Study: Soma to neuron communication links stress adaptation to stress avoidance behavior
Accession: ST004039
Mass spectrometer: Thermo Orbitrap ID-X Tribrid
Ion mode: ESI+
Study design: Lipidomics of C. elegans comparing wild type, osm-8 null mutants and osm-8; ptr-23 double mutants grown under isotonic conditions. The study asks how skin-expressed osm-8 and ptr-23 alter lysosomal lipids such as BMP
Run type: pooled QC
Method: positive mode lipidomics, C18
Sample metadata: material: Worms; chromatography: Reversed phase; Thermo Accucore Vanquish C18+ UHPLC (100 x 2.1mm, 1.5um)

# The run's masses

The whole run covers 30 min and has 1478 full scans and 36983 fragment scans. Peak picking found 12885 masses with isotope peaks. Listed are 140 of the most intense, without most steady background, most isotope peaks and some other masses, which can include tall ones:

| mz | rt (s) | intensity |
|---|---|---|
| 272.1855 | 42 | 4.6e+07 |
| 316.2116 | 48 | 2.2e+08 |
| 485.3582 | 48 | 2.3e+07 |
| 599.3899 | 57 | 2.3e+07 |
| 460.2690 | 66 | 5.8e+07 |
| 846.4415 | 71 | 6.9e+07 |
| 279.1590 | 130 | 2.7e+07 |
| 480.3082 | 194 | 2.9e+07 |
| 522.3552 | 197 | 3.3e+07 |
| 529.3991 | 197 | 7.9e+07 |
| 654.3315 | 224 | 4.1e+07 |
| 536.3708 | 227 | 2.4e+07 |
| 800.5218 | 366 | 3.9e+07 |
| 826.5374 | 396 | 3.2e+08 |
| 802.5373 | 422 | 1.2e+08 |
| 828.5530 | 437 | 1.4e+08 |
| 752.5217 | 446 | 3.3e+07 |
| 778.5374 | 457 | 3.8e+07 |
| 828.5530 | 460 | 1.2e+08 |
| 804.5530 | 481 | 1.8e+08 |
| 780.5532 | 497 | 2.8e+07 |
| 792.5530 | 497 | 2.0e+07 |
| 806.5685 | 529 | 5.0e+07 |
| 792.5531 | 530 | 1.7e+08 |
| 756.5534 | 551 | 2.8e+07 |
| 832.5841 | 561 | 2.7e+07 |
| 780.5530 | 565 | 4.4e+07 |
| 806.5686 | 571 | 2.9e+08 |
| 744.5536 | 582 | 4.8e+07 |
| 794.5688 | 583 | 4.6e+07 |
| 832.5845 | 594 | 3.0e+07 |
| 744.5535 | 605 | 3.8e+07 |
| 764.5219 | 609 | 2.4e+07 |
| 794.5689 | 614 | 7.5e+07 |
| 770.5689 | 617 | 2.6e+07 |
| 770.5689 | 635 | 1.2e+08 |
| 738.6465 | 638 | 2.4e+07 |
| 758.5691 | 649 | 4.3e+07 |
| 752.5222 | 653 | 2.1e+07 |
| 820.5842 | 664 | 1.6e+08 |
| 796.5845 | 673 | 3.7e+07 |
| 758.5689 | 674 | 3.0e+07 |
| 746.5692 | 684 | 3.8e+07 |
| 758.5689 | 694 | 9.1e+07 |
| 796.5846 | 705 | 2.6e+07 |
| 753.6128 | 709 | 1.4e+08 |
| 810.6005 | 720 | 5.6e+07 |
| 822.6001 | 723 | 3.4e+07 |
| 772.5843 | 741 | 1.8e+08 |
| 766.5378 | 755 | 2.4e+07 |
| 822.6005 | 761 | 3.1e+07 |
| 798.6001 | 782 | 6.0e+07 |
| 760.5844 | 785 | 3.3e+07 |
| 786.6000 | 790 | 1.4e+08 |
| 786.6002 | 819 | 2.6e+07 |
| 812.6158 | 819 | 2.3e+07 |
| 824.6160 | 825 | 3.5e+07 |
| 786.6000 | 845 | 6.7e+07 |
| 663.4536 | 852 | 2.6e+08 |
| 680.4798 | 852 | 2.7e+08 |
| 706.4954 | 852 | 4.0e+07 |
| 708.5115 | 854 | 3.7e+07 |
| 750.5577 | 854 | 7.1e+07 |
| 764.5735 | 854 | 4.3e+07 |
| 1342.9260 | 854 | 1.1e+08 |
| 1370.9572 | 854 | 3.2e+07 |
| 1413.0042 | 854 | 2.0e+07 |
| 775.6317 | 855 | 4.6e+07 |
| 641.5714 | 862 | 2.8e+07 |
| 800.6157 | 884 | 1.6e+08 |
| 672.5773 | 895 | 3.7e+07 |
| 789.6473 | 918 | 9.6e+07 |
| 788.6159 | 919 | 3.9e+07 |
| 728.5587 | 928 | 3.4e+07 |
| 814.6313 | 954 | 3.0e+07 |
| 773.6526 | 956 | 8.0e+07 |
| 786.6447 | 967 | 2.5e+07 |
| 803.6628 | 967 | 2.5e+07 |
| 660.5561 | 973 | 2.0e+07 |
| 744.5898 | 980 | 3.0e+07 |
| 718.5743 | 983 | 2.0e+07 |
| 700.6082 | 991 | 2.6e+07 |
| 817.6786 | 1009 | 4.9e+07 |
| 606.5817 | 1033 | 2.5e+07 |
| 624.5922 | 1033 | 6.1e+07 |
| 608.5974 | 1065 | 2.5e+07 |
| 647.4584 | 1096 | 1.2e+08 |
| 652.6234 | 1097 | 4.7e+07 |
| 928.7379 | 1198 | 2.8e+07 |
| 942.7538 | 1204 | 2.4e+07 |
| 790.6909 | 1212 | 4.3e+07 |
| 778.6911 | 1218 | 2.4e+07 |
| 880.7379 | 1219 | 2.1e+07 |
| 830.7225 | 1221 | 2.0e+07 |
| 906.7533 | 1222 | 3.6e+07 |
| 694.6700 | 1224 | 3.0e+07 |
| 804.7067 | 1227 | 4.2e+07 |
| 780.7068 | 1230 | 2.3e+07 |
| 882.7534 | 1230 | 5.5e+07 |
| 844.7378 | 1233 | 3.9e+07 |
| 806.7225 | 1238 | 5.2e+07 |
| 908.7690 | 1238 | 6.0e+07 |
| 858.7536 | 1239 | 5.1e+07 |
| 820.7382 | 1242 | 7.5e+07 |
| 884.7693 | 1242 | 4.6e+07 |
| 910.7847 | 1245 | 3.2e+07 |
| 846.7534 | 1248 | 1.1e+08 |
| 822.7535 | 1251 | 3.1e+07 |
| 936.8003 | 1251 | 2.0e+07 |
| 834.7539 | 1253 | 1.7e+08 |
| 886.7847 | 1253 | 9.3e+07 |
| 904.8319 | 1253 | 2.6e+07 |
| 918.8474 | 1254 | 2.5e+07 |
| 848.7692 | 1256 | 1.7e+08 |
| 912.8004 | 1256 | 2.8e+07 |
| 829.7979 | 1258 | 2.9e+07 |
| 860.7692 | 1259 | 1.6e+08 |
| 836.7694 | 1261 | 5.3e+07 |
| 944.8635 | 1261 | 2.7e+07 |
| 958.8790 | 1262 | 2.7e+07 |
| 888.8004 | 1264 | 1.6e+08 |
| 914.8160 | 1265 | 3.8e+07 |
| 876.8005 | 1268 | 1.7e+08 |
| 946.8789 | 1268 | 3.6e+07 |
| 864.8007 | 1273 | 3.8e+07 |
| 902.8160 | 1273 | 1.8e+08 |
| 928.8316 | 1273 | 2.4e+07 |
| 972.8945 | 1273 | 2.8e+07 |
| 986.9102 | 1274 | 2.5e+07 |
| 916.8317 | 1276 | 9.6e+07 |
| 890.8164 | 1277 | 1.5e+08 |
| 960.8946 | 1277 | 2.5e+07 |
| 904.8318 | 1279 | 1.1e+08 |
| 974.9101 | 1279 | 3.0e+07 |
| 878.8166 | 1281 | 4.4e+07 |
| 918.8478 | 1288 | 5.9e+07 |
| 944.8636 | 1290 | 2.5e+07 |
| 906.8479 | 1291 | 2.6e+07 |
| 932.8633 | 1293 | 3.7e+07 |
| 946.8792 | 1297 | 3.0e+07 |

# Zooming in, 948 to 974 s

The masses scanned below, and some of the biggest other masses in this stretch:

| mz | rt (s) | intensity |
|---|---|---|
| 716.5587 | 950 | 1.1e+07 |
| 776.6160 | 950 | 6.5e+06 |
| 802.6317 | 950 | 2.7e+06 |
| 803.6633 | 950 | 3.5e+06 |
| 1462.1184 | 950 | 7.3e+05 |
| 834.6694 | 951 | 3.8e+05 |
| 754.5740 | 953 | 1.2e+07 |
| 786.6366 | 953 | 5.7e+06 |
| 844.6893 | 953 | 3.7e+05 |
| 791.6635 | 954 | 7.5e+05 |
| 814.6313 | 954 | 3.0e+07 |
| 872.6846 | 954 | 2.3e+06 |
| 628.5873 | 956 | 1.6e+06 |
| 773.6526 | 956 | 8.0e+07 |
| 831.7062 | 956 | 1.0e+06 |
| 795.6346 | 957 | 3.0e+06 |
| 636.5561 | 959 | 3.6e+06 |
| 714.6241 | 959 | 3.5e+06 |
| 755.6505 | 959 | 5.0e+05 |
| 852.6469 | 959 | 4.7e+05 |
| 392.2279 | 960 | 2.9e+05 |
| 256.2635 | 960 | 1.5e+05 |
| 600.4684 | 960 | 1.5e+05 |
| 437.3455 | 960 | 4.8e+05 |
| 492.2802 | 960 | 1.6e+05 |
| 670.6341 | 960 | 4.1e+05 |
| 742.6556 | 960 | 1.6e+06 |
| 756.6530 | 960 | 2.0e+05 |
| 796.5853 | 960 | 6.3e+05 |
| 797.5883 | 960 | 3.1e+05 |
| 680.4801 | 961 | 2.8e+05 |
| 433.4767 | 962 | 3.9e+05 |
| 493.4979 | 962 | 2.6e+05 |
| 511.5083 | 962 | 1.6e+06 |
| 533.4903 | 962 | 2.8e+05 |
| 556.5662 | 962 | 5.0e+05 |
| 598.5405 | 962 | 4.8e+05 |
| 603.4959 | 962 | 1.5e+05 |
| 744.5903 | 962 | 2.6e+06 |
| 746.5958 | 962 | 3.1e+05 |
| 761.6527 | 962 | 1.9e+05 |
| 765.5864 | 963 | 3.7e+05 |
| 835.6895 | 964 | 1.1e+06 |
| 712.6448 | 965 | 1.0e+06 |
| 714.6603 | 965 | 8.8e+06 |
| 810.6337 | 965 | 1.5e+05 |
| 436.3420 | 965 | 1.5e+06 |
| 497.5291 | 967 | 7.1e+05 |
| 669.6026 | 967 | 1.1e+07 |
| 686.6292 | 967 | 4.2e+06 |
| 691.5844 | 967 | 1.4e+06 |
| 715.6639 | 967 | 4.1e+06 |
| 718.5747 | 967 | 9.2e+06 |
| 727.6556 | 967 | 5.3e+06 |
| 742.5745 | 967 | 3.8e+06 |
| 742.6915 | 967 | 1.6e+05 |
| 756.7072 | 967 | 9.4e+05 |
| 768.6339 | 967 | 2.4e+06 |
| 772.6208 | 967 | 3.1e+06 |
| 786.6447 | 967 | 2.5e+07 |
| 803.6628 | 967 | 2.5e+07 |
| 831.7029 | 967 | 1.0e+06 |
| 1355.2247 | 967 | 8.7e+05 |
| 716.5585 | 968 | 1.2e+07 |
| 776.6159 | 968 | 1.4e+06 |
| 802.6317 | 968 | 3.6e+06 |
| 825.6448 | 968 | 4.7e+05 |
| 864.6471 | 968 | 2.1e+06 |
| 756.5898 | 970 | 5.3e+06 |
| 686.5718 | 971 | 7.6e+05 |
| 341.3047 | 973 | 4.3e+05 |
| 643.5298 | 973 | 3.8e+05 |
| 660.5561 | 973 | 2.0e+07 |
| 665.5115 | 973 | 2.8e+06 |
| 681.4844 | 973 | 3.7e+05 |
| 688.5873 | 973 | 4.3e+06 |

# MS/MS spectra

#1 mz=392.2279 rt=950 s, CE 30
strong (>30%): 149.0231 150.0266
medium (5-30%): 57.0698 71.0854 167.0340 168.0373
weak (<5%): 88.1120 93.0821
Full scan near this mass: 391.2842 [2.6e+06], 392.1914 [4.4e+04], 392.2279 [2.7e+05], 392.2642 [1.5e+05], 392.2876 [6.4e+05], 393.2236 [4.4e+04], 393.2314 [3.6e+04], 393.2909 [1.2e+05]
Best ion formula, uncertain: C18H34NO8+. The call may need more than this one scan. Estimated probability 0.73. The spectrum may be mixed.
Peak formulas, by exact mass: m/z 167.0340 C8H7O4+; m/z 149.0231 C8H5O3+; m/z 71.0854 C5H11+; m/z 57.0698 C4H9+

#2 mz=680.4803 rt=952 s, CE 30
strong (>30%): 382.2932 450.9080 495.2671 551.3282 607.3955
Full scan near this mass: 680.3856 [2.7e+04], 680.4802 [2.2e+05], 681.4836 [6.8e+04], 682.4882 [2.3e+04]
Best ion formula, uncertain: C42H67NO4P+.

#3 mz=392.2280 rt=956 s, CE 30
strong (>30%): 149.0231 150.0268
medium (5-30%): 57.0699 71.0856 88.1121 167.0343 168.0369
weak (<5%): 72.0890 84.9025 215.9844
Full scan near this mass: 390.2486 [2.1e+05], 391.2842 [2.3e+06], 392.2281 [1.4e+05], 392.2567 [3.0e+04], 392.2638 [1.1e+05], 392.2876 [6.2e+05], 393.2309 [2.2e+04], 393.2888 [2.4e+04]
Best ion formula, uncertain: C18H34NO8+. The call may need more than this one scan. Estimated probability 0.65. The spectrum may be mixed.
Peak formulas, by exact mass: m/z 167.0343 C8H7O4+; m/z 149.0231 C8H5O3+; m/z 71.0856 C5H11+; m/z 57.0699 C4H9+

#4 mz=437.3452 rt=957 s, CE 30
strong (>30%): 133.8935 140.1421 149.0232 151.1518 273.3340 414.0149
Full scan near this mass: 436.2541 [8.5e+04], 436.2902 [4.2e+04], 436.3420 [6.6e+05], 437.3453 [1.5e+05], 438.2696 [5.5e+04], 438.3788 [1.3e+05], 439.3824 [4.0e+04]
The ion is C26H46NO4+. What was isolated is the M+1 isotope of that ion.

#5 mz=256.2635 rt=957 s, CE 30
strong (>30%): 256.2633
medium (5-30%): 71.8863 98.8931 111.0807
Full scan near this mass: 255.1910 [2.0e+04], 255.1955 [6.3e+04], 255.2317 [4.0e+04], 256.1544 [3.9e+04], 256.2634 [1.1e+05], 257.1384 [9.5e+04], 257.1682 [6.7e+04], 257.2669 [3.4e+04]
Best ion formula, uncertain: C16H34NO+. May be an in-source fragment.

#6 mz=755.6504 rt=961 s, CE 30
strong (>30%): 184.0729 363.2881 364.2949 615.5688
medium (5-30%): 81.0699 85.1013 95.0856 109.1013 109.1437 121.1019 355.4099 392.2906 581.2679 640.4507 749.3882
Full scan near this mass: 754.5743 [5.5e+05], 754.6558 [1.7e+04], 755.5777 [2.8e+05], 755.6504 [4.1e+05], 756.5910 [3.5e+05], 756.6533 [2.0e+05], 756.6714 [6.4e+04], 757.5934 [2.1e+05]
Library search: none. No formula scored well. Fragments with one fitting formula: 109.1013 C8H13+, 95.0856 C7H11+, 85.1013 C6H13+, 81.0699 C6H9+.

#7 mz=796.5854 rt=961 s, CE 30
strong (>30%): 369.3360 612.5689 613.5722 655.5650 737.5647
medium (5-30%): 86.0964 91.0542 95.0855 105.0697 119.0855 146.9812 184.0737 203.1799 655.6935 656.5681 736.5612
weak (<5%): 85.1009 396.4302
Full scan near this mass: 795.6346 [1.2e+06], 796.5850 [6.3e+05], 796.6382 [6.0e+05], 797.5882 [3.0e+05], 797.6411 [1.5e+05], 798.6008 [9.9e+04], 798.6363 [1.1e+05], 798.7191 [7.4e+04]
The ion is C45H83NO8P+.

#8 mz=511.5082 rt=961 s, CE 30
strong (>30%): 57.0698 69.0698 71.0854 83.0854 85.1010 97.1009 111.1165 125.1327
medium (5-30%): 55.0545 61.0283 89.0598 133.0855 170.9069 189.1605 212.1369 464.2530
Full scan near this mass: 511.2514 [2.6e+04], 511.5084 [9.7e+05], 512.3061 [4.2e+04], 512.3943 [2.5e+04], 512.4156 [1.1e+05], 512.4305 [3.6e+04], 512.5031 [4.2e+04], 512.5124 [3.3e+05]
Likely formula C33H66O3 ([M+H]+, ion C33H67O3+). Estimated probability 0.77.
Peak formulas, by exact mass: m/z 125.1327 C9H17+; m/z 111.1165 C8H15+; m/z 97.1009 C7H13+; m/z 85.1010 C6H13+; m/z 83.0854 C6H11+; m/z 71.0854 C5H11+; m/z 69.0698 C5H9+; m/z 61.0283 C2H5O2+; m/z 57.0698 C4H9+; m/z 55.0545 C4H7+

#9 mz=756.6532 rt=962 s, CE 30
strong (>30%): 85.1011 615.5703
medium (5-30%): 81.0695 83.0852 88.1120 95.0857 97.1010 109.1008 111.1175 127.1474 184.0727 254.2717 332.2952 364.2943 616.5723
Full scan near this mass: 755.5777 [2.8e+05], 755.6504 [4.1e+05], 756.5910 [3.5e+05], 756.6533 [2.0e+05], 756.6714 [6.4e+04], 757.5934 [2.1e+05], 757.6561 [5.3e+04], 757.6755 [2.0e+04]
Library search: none. No formula scored well. Fragments with one fitting formula: 109.1008 C8H13+, 97.1010 C7H13+, 95.0857 C7H11+, 88.1120 C5H14N+, 85.1011 C6H13+, 83.0852 C6H11+, 81.0695 C6H9+. The spectrum may be mixed.

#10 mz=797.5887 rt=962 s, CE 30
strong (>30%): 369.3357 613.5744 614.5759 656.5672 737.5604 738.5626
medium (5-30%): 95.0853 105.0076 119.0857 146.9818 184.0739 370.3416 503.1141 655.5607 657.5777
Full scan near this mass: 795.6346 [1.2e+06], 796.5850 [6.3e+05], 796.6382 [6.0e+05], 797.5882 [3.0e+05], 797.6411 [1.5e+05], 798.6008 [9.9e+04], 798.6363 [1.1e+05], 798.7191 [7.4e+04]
The ion is C45H83NO8P+. What was isolated is the M+1 isotope of that ion.

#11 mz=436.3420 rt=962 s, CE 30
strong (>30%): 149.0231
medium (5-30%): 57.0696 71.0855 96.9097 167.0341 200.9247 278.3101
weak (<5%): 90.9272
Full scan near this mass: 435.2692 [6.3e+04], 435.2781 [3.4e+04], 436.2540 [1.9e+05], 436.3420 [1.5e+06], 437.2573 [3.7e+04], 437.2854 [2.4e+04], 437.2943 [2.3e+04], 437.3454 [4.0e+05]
Likely formula C26H42O4 ([M+NH4]+, ion C26H46NO4+). Estimated probability 0.92.
Candidates for C26H42O4 [M+NH4]+, with the chance of each: Dinonyl phthalate, CCCCCCCCCOC(=O)c1ccccc1C(=O)OCCCCCCCCC 0.11; Octyl decyl phthalate, CCCCCCCCCCOC(=O)c1ccccc1C(=O)OCCCCCCCC 0.05; 1-O-heptyl 2-O-undecyl benzene-1,2-dicarboxylate, CCCCCCCCCCCOC(=O)c1ccccc1C(=O)OCCCCCCC 0.04; bis(2-ethylheptyl) benzene-1,2-dicarboxylate, CCCCCC(CC)COC(=O)c1ccccc1C(=O)OCC(CC)CCCCC 0.03; none of these 0.77
Peak formulas, by exact mass: m/z 167.0341 C8H7O4+; m/z 149.0231 C8H5O3+; m/z 71.0855 C5H11+; m/z 57.0696 C4H9+

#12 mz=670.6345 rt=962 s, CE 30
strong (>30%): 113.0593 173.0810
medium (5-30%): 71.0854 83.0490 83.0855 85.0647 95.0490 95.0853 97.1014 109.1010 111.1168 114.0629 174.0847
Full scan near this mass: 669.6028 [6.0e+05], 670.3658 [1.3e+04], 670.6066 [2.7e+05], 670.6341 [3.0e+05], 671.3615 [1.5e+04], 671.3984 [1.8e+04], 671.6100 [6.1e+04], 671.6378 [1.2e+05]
Likely formula C41H80O5 ([M+NH4]+, ion C41H84NO5+). Estimated probability 0.86. The spectrum may be mixed.
Peak formulas, by exact mass: m/z 173.0810 C8H13O4+; m/z 113.0593 C6H9O2+; m/z 111.1168 C8H15+; m/z 109.1010 C8H13+; m/z 97.1014 C7H13+; m/z 95.0853 C7H11+; m/z 95.0490 C6H7O+; m/z 85.0647 C5H9O+; m/z 83.0855 C6H11+; m/z 83.0490 C5H7O+; m/z 71.0854 C5H11+

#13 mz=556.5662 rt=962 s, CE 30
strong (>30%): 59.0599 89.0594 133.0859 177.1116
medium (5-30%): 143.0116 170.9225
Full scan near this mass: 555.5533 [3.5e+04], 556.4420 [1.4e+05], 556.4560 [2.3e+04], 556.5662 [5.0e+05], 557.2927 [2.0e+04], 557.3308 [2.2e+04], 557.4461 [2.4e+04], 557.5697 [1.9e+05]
Best ion formula, uncertain: C35H74NO3+. Estimated probability 0.83.
Candidates for C35H70O3 [M+NH4]+, with the chance of each: 35-hydroxypentatriacontanoic acid, O=C(O)CCCCCCCCCCCCCCCCCCCCCCCCCCCCCCCCCCO 0.10; CCCCCCCCCCCCCCCCC(O)C(C)CC(C)CC(C)CC(C)CC(C)CC(C)C(=O)O (in silico) 0.04; CCCCCCCCCCCCCCCCCCCCCCCCCCCCCC(O)CCCC(=O)OC (in silico) 0.03; none of these 0.83

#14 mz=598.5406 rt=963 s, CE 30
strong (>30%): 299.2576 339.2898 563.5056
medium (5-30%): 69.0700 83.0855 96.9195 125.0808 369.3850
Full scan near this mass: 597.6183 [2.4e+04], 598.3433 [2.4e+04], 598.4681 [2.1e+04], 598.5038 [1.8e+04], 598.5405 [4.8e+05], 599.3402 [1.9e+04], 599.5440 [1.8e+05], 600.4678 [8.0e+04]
Lipid: DG 15:0_18:1 (C36H68O5, [M+NH4]+).
Peak formulas, by exact mass: m/z 299.2576 C18H35O3+; m/z 83.0855 C6H11+; m/z 69.0700 C5H9+

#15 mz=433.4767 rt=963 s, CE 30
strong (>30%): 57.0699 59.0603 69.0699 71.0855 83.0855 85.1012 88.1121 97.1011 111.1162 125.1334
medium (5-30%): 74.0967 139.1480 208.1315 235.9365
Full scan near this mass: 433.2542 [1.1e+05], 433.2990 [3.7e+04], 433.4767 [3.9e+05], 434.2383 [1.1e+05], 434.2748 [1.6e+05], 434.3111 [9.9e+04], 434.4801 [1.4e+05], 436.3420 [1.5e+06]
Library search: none. No formula scored well. Fragments with one fitting formula: 139.1480 C10H19+, 111.1162 C8H15+, 97.1011 C7H13+, 88.1121 C5H14N+, 85.1012 C6H13+, 83.0855 C6H11+, 74.0967 C4H12N+, 71.0855 C5H11+, 69.0699 C5H9+, 59.0603 C2H7N2+, 57.0699 C4H9+. The spectrum may be mixed.

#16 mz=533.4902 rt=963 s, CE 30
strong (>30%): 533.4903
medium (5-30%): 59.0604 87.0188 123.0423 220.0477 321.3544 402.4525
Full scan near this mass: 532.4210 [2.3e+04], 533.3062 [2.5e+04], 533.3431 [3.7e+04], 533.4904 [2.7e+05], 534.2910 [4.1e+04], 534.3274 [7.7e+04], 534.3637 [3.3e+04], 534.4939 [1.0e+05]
Comes out with scan 8, and the two masses fit one molecule, C33H66O3, as [M+H]+ there and [M+Na]+ here. That would make the ion C33H66NaO3+.

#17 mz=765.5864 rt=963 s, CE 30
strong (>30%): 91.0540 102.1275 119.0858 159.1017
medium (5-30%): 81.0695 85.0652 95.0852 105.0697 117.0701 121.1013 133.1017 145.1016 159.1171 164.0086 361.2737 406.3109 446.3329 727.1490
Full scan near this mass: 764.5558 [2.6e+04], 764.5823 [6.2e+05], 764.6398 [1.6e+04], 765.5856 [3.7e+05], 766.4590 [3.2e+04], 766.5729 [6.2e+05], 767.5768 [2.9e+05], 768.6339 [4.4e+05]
Best ion formula, uncertain: C48H78NO6+. What was isolated is the M+1 isotope of that ion. Estimated probability 0.88.

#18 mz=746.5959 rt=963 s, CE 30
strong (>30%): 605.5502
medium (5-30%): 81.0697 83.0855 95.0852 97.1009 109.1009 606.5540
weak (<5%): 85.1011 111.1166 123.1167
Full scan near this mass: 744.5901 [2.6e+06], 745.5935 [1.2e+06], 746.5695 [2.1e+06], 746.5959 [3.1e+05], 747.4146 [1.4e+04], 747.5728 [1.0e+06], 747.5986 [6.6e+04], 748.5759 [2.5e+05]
Best ion formula, uncertain: C42H83NO7P+. What was isolated is the M+2 isotope of that ion. Estimated probability 0.58. The spectrum may be mixed.

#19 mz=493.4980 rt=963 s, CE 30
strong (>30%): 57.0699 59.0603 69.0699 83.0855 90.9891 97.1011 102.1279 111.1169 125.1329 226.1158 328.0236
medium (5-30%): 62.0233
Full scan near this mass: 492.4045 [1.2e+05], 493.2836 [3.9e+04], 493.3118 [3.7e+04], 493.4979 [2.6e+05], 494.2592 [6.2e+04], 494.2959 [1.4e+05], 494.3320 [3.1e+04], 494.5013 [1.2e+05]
Best ion formula, uncertain: C33H65O2+. May be an in-source fragment. Estimated probability 0.67. The spectrum may be mixed.
Peak formulas, by exact mass: m/z 125.1329 C9H17+; m/z 111.1169 C8H15+; m/z 97.1011 C7H13+; m/z 83.0855 C6H11+; m/z 69.0699 C5H9+; m/z 57.0699 C4H9+

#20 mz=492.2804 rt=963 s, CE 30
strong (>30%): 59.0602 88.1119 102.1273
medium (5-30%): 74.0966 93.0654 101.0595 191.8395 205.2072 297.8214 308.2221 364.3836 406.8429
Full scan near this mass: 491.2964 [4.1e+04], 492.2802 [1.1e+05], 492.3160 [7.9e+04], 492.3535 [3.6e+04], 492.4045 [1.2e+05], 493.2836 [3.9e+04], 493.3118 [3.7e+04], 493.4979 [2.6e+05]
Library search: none. No formula scored well. Fragments with one fitting formula: 102.1273 C6H16N+, 101.0595 C5H9O2+, 88.1119 C5H14N+, 74.0966 C4H12N+, 59.0602 C2H7N2+. The spectrum may be mixed.

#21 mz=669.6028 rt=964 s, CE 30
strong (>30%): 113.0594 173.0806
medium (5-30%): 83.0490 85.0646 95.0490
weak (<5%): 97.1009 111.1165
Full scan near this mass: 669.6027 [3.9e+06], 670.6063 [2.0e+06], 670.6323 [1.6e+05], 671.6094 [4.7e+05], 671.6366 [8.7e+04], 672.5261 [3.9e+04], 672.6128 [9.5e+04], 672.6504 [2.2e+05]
Likely formula C41H80O6 ([M+H]+, ion C41H81O6+). Estimated probability 0.78.
Peak formulas, by exact mass: m/z 173.0806 C8H13O4+; m/z 113.0594 C6H9O2+; m/z 111.1165 C8H15+; m/z 97.1009 C7H13+; m/z 95.0490 C6H7O+; m/z 85.0646 C5H9O+; m/z 83.0490 C5H7O+

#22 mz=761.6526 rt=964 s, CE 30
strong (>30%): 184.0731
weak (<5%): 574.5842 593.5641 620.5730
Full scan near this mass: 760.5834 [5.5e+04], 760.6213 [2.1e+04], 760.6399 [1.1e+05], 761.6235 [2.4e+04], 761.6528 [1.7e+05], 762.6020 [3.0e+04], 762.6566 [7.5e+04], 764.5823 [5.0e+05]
Level 3: SM 38:0;O2 | C43H89N2O6P | [M+H]+.
Peak formulas, by exact mass: m/z 620.5730 C36H79NO4P+; m/z 593.5641 C42H73O+; m/z 184.0731 C5H15NO4P+

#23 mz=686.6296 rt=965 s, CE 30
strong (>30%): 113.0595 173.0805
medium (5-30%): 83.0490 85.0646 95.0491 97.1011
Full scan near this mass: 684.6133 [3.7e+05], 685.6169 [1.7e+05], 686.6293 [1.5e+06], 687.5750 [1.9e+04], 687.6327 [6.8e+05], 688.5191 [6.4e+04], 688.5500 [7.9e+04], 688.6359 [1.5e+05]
Elutes with scan 21, and the two masses fit one molecule, C41H80O6, as [M+H]+ there and [M+NH4]+ here. The ion is then C41H84NO6+.
Peak formulas, by exact mass: m/z 173.0805 C8H13O4+; m/z 113.0595 C6H9O2+; m/z 97.1011 C7H13+; m/z 95.0491 C6H7O+; m/z 85.0646 C5H9O+; m/z 83.0490 C5H7O+

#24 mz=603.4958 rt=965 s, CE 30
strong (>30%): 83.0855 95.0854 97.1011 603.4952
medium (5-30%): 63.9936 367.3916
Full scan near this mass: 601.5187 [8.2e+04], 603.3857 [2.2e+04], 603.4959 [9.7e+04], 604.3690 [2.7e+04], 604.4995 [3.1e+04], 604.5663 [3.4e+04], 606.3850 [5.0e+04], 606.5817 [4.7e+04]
Elutes with scan 14, and together they fit one molecule, C36H68O5, as [M+NH4]+ there and [M+Na]+ here. The ion is then C36H68NaO5+.
Peak formulas, by exact mass: m/z 603.4952 C36H68NaO5+ precursor; m/z 367.3916 C25H51O+; m/z 97.1011 C7H13+; m/z 95.0854 C7H11+; m/z 83.0855 C6H11+; m/z 63.9936 C4O+•

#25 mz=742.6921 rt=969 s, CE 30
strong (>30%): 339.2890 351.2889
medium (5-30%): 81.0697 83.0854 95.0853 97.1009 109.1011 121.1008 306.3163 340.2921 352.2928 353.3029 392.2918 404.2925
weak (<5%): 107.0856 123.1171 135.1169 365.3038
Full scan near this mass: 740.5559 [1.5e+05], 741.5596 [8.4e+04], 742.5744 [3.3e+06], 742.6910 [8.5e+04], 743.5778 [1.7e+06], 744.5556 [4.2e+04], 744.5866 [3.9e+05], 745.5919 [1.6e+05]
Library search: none. Ranked ion formulas (unconfirmed): C45H92NO6+ 0.84. Top candidate: [M+NH4]+ of C45H88O6. Under C45H92NO6+: assigned ions: 351.2889 C22H39O3+, 339.2890 C21H39O3+, 135.1169 C10H15+, 121.1008 C9H13+, 109.1011 C8H13+, 97.1009 C7H13+, 95.0853 C7H11+, 83.0854 C6H11+, 81.0697 C6H9+. The spectrum may be mixed.

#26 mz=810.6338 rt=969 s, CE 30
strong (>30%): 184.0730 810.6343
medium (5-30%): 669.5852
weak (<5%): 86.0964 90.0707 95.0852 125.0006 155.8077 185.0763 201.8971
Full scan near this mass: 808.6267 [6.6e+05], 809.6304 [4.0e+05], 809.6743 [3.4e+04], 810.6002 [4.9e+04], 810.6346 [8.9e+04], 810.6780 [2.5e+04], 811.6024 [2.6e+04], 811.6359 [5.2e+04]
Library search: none. No formula scored well. Fragments with one fitting formula: 95.0852 C7H11+, 86.0964 C5H12N+.

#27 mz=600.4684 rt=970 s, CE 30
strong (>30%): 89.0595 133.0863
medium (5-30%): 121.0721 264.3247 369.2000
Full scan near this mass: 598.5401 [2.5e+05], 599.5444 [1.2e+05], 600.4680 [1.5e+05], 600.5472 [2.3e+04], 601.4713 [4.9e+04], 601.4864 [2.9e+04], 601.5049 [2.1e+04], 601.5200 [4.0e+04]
[M+NH4]+ of C30H62O10; a weak lead is Polidocanol, CCCCCCCCCCCCOCCOCCOCCOCCOCCOCCOCCOCCOCCO or something close to it. Estimated probability 0.67.
Candidates for C30H62O10 [M+NH4]+, with the chance of each: Polidocanol, CCCCCCCCCCCCOCCOCCOCCOCCOCCOCCOCCOCCOCCO 0.32; CCCCCCOCCOCCOCCOCCOCCOCCOCCOCCOCCOCCCCCC 0.06; CCCCCCCOCCOCCOCCOCCOCCOCCOCCOCCOCCOCCCCC 0.05; none of these 0.57
Peak formulas, by exact mass: m/z 133.0863 C6H13O3+; m/z 89.0595 C4H9O2+

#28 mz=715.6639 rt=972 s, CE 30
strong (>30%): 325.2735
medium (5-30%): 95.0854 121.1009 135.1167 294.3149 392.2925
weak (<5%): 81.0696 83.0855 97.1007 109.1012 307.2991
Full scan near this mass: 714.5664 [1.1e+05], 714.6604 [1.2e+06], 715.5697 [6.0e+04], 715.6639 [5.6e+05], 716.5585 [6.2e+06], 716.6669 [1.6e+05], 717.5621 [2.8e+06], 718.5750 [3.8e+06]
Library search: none. No formula scored well. Fragments with one fitting formula: 135.1167 C10H15+, 121.1009 C9H13+, 95.0854 C7H11+.

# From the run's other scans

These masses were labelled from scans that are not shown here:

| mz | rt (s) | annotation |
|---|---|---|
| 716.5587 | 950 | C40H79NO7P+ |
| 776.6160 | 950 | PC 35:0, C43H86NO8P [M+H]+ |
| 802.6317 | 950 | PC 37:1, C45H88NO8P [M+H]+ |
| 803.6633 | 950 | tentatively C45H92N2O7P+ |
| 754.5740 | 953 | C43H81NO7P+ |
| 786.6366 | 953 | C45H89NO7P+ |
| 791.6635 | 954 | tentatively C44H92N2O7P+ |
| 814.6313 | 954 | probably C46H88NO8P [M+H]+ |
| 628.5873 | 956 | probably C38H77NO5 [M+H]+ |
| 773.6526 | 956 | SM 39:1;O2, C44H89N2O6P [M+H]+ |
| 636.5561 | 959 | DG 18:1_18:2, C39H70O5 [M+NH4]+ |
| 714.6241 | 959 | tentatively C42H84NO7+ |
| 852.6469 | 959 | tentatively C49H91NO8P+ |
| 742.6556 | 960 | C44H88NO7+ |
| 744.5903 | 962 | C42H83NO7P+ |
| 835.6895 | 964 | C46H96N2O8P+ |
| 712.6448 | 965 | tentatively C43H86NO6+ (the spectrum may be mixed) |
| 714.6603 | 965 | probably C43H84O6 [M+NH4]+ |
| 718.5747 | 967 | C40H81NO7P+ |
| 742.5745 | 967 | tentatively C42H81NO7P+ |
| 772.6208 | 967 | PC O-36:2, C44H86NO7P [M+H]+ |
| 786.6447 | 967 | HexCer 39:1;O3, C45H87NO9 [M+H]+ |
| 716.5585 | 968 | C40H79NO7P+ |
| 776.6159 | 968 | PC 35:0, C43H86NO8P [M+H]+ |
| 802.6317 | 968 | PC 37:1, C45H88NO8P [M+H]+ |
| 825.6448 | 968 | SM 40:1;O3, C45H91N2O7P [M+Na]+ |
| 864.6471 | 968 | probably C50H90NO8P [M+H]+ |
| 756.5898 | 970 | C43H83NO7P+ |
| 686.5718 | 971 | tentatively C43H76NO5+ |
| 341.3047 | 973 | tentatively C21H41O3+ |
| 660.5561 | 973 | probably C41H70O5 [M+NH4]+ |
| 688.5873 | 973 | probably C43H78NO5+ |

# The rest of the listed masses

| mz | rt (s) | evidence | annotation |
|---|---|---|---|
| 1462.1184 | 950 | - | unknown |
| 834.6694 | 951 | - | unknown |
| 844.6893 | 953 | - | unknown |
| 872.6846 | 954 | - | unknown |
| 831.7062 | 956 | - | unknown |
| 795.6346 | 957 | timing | probably [M+Na]+ of the molecule that gives 773.6526 (SM 39:1;O2) |
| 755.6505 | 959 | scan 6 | unknown |
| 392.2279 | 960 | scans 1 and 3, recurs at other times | tentatively C18H34NO8+ (the spectrum may be mixed) (perhaps background, or a peak's tail) |
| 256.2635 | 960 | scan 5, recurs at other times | tentatively C16H34NO+ (perhaps background, or a peak's tail) |
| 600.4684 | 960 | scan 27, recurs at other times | tentatively Polidocanol or an isomer, C30H62O10 [M+NH4]+, usually a lab contaminant (perhaps background, or a peak's tail) |
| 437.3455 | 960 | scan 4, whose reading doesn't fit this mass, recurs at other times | unknown (perhaps background, or a peak's tail) |
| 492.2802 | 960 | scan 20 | unknown |
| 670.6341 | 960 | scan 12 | probably C41H80O5 [M+NH4]+ (the spectrum may be mixed) |
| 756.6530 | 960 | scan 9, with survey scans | probably an isotope peak of 755.6505 |
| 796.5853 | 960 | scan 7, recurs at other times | probably C45H83NO8P+ (perhaps background, or a peak's tail) |
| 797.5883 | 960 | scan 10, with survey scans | probably an isotope peak of 796.5853 |
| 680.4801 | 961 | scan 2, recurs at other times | tentatively C42H67NO4P+ (perhaps background, or a peak's tail) |
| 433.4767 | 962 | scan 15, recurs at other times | unknown (perhaps background, or a peak's tail) |
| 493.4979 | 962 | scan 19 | tentatively C33H65O2+ (the spectrum may be mixed) |
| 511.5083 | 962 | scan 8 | probably C33H66O3 [M+H]+ |
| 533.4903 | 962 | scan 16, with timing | probably [M+Na]+ of the molecule that gives 511.5083 (C33H66O3) |
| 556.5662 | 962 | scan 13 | tentatively C35H74NO3+ |
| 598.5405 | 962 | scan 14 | DG 15:0_18:1, C36H68O5 [M+NH4]+ |
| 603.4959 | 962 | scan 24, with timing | probably [M+Na]+ of the molecule that gives 598.5405 (DG 15:0_18:1) |
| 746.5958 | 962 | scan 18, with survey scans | probably an isotope peak of 744.5903 |
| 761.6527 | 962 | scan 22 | SM 38:0;O2, C43H89N2O6P [M+H]+ |
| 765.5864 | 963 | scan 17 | perhaps an isotope peak of C48H78NO6+ |
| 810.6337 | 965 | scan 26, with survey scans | probably an isotope peak of 808.6267 |
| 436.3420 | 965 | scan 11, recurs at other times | probably C26H42O4 [M+NH4]+ (perhaps background, or a peak's tail) |
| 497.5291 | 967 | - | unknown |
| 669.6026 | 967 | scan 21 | probably C41H80O6 [M+H]+ |
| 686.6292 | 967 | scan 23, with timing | probably [M+NH4]+ of the molecule that gives 669.6026 (C41H80O6) |
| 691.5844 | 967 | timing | probably [M+Na]+ of the molecule that gives 669.6026 (C41H80O6) |
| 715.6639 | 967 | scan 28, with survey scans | probably an isotope peak of 714.6603 |
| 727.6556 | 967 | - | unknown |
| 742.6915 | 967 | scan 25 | unknown |
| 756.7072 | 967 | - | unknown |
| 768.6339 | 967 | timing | probably [M+H-H2O]+ of the molecule that gives 786.6447 (HexCer 39:1;O3) |
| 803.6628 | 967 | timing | probably [M+H]+ of the molecule that gives 825.6448 (SM 40:1;O3) |
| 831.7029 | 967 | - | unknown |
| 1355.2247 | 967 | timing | probably [2M+NH4]+ of the molecule that gives 669.6026 (C41H80O6) |
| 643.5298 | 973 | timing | probably [M+H]+ of the molecule that gives 660.5561 (C41H70O5) |
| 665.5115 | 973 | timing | probably [M+Na]+ of the molecule that gives 660.5561 (C41H70O5) |
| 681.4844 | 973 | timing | probably [M+K]+ of the molecule that gives 660.5561 (C41H70O5) |

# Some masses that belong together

- At 956 s, 2 masses probably come from one molecule, SM 39:1;O2 (C44H89N2O6P): 773.6526 [M+H]+ and 795.6346 [M+Na]+.
- At 962 s, 2 masses probably come from one molecule, DG 15:0_18:1 (C36H68O5): 598.5405 [M+NH4]+ and 603.4959 [M+Na]+.
- At 962 s, 2 masses probably come from one molecule, C33H66O3: 511.5083 [M+H]+ and 533.4903 [M+Na]+.
- At 967 s, 2 masses probably come from one molecule, HexCer 39:1;O3 (C45H87NO9): 786.6447 [M+H]+ and 768.6339 [M+H-H2O]+.
- At 967 s, 4 masses probably come from one molecule, C41H80O6: 669.6026 [M+H]+, 691.5844 [M+Na]+, 686.6292 [M+NH4]+ and 1355.2247 [2M+NH4]+.
- At 968 s, 2 masses probably come from one molecule, SM 40:1;O3 (C45H91N2O7P): 825.6448 [M+Na]+ and 803.6628 [M+H]+.
- At 973 s, 4 masses probably come from one molecule, C41H70O5: 660.5561 [M+NH4]+, 643.5298 [M+H]+, 665.5115 [M+Na]+ and 681.4844 [M+K]+.